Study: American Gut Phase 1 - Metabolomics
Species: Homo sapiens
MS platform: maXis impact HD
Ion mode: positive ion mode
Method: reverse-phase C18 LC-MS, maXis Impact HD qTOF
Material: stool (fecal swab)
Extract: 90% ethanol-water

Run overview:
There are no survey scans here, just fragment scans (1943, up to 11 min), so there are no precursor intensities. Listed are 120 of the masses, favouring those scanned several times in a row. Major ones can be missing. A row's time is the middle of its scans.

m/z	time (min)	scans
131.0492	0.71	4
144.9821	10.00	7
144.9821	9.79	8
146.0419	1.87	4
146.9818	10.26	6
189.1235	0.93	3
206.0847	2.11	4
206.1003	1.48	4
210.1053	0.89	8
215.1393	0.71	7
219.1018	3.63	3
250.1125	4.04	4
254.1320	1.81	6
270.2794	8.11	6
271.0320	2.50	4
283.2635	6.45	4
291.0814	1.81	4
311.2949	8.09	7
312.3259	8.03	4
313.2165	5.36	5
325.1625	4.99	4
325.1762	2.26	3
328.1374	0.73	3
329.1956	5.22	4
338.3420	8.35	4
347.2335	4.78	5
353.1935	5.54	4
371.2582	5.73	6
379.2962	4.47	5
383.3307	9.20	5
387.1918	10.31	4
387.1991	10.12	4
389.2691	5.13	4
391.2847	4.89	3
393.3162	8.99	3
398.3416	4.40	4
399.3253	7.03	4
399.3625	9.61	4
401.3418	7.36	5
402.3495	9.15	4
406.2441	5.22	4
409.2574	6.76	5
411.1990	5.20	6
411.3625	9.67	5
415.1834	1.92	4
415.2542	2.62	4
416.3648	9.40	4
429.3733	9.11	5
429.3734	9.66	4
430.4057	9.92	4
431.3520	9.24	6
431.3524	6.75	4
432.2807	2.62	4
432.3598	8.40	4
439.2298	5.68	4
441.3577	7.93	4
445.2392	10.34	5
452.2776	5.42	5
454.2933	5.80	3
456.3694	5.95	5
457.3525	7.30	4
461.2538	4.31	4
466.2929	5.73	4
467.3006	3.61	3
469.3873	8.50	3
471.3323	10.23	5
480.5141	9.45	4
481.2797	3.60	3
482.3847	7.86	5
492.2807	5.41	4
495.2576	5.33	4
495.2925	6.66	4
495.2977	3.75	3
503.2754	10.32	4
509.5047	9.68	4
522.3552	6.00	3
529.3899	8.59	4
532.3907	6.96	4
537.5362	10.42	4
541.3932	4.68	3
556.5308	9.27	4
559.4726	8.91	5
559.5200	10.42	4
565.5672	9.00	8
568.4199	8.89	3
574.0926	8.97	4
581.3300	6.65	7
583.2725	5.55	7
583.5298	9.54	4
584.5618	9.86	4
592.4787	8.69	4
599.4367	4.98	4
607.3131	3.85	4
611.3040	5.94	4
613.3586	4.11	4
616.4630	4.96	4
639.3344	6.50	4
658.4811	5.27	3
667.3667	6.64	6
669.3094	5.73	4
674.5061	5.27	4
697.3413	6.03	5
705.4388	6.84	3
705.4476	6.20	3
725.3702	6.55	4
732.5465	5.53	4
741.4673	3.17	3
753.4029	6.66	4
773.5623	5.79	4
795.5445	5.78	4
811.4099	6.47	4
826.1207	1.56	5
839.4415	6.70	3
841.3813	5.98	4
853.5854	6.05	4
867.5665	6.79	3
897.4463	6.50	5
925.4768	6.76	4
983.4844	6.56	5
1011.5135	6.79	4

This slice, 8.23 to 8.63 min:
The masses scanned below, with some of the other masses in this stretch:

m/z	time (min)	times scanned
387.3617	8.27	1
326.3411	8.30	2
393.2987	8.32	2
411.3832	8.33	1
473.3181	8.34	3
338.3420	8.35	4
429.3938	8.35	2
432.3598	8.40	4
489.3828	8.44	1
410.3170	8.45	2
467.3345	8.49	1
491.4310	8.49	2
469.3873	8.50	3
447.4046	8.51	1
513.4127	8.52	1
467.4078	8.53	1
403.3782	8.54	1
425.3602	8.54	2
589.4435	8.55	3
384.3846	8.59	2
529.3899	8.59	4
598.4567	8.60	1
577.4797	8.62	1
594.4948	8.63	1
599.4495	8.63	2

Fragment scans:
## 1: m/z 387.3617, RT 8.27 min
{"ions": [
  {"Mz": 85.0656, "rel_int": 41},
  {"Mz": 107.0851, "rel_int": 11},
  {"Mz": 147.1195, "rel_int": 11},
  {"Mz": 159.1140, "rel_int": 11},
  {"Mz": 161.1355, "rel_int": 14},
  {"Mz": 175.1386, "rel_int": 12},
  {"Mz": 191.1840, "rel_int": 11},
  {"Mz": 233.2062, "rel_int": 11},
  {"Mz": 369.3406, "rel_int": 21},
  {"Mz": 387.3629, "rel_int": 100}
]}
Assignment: The ion is C27H47O+. A better scan would help confirm this.

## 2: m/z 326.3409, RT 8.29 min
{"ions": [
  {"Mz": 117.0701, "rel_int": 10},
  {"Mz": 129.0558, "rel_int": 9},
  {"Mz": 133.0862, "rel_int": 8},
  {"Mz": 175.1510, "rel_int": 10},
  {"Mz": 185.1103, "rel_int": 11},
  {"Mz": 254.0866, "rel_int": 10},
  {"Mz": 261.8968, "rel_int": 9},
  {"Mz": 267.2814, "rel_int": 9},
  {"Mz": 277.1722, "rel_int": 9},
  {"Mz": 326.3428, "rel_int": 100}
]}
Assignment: Best ion formula, uncertain: C21H44NO+. A better scan would help confirm this.

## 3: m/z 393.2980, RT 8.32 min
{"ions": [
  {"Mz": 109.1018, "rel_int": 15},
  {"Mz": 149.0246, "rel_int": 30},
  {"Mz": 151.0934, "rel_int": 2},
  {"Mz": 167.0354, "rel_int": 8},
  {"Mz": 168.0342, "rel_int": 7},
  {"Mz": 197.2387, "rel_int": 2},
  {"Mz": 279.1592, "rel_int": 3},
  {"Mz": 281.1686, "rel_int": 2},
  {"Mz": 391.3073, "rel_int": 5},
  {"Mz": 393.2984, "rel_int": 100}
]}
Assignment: Best ion formula, uncertain: C24H41O4+. A better scan would help confirm this.

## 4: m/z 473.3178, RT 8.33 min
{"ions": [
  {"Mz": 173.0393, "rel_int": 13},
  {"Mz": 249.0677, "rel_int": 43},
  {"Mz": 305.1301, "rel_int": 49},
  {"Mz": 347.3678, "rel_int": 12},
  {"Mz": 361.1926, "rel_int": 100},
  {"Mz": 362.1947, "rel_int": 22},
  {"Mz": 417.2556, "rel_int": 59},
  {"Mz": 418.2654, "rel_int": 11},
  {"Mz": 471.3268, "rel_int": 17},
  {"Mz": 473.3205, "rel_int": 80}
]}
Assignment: Mass differences fit C4H8 to 417.2556.

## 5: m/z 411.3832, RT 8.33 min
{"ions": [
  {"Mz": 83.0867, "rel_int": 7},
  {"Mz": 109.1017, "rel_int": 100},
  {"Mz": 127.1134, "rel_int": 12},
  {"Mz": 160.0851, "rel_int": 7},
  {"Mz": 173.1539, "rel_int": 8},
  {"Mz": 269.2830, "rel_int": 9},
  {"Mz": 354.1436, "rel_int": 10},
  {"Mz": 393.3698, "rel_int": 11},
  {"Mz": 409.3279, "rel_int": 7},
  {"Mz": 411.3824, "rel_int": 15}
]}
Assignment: Best ion formula, uncertain: C26H51O3+. Estimated probability 0.89.
Peak assignments: 109.1017 C8H13+; 173.1539 C10H21O2+; 269.2830 C18H37O+; 393.3698 C26H49O2+ (H2O lost); 411.3824 C26H51O3+ precursor
Possible structures for C26H50O3 [M+H]+ (probability): 4-(oxolan-2-yl)butan-2-yl octadecanoate, CCCCCCCCCCCCCCCCCC(=O)OC(C)CCC1CCCO1: 0.14; octyl (Z,12R)-12-hydroxyoctadec-9-enoate, CCCCCCCCOC(=O)CCCCCCCC=CCC(O)CCCCCC: 0.05; 6-(oxiran-2-yl)hexyl octadecanoate, CCCCCCCCCCCCCCCCCC(=O)OCCCCCCC1CO1: 0.04; not listed: 0.77

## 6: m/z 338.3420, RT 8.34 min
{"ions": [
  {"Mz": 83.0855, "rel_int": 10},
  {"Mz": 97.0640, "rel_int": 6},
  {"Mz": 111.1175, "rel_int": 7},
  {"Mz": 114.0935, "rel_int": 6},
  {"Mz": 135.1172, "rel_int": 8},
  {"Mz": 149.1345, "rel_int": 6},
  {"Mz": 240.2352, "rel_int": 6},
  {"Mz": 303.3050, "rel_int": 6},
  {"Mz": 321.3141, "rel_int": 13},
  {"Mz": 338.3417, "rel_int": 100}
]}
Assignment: A weak lead: FA 22:1 amide, C22H43NO, [M+H]+. Estimated probability 0.52.
Peak assignments: 83.0855 C6H11+; 97.0640 C6H9O+; 111.1175 C8H15+; 135.1172 C10H15+; 303.3050 C22H39+ (H2O + NH3 lost); 321.3141 C22H41O+ (NH3 lost); 338.3417 C22H44NO+ precursor

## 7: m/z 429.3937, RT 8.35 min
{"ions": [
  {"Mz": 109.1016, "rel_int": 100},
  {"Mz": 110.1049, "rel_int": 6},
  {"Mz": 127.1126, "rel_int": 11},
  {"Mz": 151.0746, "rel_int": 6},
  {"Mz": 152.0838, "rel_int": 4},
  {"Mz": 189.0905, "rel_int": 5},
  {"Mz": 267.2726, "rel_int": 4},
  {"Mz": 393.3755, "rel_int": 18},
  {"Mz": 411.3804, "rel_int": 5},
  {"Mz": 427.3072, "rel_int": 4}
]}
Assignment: The ion is C26H53O4+. A better scan would help confirm this. Estimated probability 0.91.
Peak assignments: 109.1016 C8H13+; 411.3804 C26H51O3+ (H2O lost)

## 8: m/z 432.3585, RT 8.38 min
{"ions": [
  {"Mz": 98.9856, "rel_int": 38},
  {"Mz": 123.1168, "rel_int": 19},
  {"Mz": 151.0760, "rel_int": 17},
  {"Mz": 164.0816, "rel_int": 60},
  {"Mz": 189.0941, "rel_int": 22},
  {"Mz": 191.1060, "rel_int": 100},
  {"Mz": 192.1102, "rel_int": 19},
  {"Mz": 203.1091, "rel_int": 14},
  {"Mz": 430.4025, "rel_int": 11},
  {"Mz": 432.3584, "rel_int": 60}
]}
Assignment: Fragments with one fitting formula: 151.0760 C9H11O2+, 123.1168 C9H15+.

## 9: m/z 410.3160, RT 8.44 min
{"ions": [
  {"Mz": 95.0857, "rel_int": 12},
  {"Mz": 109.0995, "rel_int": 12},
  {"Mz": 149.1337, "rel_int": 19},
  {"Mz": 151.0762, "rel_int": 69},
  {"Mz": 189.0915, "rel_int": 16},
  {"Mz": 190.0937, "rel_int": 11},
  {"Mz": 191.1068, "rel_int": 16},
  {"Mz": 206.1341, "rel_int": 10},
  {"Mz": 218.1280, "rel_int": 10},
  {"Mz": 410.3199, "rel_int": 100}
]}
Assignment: Fragments with one fitting formula: 95.0857 C7H11+.

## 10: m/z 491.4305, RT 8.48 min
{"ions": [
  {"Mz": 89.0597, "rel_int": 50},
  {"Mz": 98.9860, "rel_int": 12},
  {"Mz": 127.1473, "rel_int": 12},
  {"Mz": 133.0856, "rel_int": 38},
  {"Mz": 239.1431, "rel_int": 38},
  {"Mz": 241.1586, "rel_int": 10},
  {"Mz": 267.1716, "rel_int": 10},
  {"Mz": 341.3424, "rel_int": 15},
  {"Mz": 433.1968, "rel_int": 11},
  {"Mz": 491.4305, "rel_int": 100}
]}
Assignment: Ion C28H59O6+, likely [M+H]+ of C28H58O6; structure open.

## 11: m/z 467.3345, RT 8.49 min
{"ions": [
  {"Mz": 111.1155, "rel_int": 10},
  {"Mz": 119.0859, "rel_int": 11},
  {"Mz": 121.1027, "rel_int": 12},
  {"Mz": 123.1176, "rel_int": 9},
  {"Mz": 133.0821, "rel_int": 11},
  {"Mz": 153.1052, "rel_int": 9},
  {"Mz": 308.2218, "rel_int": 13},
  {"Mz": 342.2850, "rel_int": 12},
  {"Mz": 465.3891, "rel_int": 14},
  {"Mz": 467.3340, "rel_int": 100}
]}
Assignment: Best ion formula, uncertain: C25H48NaO6+. This ion alone may not settle the call.

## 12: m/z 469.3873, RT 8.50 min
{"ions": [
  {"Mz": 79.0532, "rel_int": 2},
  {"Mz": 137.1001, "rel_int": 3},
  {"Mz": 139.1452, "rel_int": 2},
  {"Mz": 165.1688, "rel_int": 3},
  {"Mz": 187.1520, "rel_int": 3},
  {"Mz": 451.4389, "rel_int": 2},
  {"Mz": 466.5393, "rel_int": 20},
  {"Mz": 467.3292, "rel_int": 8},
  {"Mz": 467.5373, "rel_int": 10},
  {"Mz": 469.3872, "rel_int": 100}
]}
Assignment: Best ion formula, uncertain: C26H54NaO5+. This ion alone may not settle the call.

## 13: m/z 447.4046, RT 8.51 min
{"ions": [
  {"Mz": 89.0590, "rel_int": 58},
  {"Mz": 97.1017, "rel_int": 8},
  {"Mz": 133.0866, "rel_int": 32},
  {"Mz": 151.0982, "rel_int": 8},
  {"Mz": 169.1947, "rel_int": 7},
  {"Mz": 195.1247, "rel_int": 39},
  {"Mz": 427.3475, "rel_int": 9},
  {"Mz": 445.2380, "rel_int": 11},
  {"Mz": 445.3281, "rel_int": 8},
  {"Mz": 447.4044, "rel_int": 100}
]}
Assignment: [M+H]+ of C26H54O5; a weak lead is 2-[2-[2-(2-octadecoxyethoxy)ethoxy]ethoxy]ethanol, CCCCCCCCCCCCCCCCCCOCCOCCOCCOCCO or something close to it. A better scan would help confirm this. Estimated probability 0.63.
Peak assignments: 97.1017 C7H13+; 169.1947 C12H25+; 447.4044 C26H55O5+ precursor

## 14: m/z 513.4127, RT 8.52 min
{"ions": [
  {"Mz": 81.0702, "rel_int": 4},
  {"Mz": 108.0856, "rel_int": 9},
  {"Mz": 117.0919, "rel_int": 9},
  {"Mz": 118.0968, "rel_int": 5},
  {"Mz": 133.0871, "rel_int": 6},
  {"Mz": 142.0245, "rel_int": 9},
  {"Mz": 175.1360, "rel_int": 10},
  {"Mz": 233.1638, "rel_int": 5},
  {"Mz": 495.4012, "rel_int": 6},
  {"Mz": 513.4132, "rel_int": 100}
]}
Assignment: Comes out with scan 10, and the two masses fit one molecule, C28H58O6, as [M+H]+ there and [M+Na]+ here. So this ion is probably C28H58NaO6+.

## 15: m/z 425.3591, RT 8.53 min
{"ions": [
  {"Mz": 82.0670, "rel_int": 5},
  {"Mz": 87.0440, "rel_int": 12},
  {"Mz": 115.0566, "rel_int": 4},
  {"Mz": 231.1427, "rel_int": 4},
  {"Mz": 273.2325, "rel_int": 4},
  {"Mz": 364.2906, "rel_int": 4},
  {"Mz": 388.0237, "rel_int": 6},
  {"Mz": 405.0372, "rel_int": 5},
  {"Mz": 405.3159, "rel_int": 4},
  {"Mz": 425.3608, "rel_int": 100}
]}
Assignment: Best ion formula, uncertain: C24H50NaO4+. This ion alone may not settle the call.

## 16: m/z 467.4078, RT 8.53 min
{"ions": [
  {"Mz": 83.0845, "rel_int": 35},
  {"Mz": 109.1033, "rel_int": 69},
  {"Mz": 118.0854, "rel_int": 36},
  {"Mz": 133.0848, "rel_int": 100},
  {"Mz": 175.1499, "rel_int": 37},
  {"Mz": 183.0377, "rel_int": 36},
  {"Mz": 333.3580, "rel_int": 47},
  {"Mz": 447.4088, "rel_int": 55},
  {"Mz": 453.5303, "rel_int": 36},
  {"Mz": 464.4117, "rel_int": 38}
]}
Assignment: Fragments with one fitting formula: 118.0854 C5H12NO2+, 83.0845 C6H11+.

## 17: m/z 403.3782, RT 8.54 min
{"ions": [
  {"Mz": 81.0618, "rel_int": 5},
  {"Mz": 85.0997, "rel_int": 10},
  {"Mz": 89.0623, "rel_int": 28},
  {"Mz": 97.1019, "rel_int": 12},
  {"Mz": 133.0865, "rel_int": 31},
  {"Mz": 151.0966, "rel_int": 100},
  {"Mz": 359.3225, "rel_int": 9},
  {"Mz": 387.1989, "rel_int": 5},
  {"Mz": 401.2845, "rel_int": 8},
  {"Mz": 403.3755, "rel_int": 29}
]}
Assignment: [M+H]+ of C24H50O4; a weak lead is 2-[2-(2-octadecoxyethoxy)ethoxy]ethanol, CCCCCCCCCCCCCCCCCCOCCOCCOCCO or something close to it. Estimated probability 0.52. Class: Organooxygen compounds.
Peak assignments: 97.1019 C7H13+; 151.0966 C6H15O4+; 403.3755 C24H51O4+ precursor
Possible structures for C24H50O4 [M+H]+ (probability): 2-[2-(2-octadecoxyethoxy)ethoxy]ethanol, CCCCCCCCCCCCCCCCCCOCCOCCOCCO: 0.41; not listed: 0.59

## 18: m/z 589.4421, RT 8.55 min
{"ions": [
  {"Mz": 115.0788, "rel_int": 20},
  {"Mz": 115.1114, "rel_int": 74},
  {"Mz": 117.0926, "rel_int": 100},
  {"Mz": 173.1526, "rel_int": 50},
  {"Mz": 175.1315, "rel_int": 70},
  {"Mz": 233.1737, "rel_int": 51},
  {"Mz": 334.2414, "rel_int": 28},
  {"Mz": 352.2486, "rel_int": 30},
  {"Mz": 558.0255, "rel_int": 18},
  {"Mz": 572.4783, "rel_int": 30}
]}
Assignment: Best ion formula, uncertain: C36H61O6+. A better scan would help confirm this. Some main peaks are unassigned, so the spectrum may be mixed.

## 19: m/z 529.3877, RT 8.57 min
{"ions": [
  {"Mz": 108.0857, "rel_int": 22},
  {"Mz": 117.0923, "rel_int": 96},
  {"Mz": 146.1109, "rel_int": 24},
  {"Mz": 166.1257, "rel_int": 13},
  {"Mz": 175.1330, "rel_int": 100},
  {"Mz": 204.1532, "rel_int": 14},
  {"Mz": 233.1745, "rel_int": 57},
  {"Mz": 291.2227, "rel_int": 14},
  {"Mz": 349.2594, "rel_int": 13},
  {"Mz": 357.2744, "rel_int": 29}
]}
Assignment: Best ion formula, uncertain: C33H53O5+.

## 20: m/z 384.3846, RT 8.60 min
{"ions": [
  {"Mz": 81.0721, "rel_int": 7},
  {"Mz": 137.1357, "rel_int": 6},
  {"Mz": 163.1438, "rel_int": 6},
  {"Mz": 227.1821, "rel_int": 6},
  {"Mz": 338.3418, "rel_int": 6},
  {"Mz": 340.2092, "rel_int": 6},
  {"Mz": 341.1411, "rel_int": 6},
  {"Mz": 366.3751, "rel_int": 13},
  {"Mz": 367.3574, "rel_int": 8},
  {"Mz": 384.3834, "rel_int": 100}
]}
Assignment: Best ion formula, uncertain: C24H50NO2+.

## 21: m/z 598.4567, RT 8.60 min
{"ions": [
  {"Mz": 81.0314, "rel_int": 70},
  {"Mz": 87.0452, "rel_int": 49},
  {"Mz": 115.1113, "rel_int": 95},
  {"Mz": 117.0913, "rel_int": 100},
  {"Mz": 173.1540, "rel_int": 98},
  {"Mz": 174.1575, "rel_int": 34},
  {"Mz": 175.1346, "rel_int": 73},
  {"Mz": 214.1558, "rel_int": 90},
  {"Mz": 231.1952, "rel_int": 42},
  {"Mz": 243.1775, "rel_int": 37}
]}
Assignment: Fragments with one fitting formula: 173.1540 C10H21O2+, 117.0913 C6H13O2+.

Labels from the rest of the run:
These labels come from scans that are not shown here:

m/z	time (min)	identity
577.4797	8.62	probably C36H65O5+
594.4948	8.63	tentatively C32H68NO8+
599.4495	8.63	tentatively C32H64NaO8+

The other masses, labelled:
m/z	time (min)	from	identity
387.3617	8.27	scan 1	probably C27H47O+
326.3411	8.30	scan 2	tentatively C21H44NO+
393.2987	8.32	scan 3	tentatively C24H41O4+
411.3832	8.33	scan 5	tentatively C26H51O3+
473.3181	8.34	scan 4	not assigned
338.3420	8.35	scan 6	tentatively FA 22:1 amide, C22H43NO [M+H]+, usually a lab contaminant
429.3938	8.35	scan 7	probably C26H53O4+
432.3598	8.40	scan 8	not assigned
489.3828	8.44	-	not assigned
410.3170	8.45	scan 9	not assigned
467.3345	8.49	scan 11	tentatively C25H48NaO6+
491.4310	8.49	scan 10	probably C28H58O6 [M+H]+
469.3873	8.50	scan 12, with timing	probably [M+Na]+ of the molecule that gives 447.4046 (C26H54O5), usually a lab contaminant
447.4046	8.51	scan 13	tentatively 2-[2-[2-(2-octadecoxyethoxy)ethoxy]ethoxy]ethanol or an isomer, C26H54O5 [M+H]+, usually a lab contaminant
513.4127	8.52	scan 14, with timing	probably [M+Na]+ of the molecule that gives 491.4310 (C28H58O6)
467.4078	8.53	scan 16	not assigned
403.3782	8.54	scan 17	tentatively 2-[2-(2-octadecoxyethoxy)ethoxy]ethanol or an isomer, C24H50O4 [M+H]+, usually a lab contaminant
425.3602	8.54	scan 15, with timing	probably [M+Na]+ of the molecule that gives 403.3782 (tentatively 2-[2-(2-octadecoxyethoxy)ethoxy]ethanol or an isomer), usually a lab contaminant
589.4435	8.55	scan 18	tentatively C36H61O6+ (the spectrum may be mixed)
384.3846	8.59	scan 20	tentatively C24H50NO2+
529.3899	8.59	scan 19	tentatively C33H53O5+
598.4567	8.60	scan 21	not assigned

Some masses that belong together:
- At 8.49 min, 2 masses probably come from one molecule, C28H58O6: 491.4310 [M+H]+ and 513.4127 [M+Na]+.
- At 8.51 min, 2 masses probably come from one molecule, tentatively 2-[2-[2-(2-octadecoxyethoxy)ethoxy]ethoxy]ethanol or an isomer (C26H54O5), usually a lab contaminant: 447.4046 [M+H]+ and 469.3873 [M+Na]+.
- At 8.54 min, 2 masses probably come from one molecule, tentatively 2-[2-(2-octadecoxyethoxy)ethoxy]ethanol or an isomer (C24H50O4), usually a lab contaminant: 403.3782 [M+H]+ and 425.3602 [M+Na]+.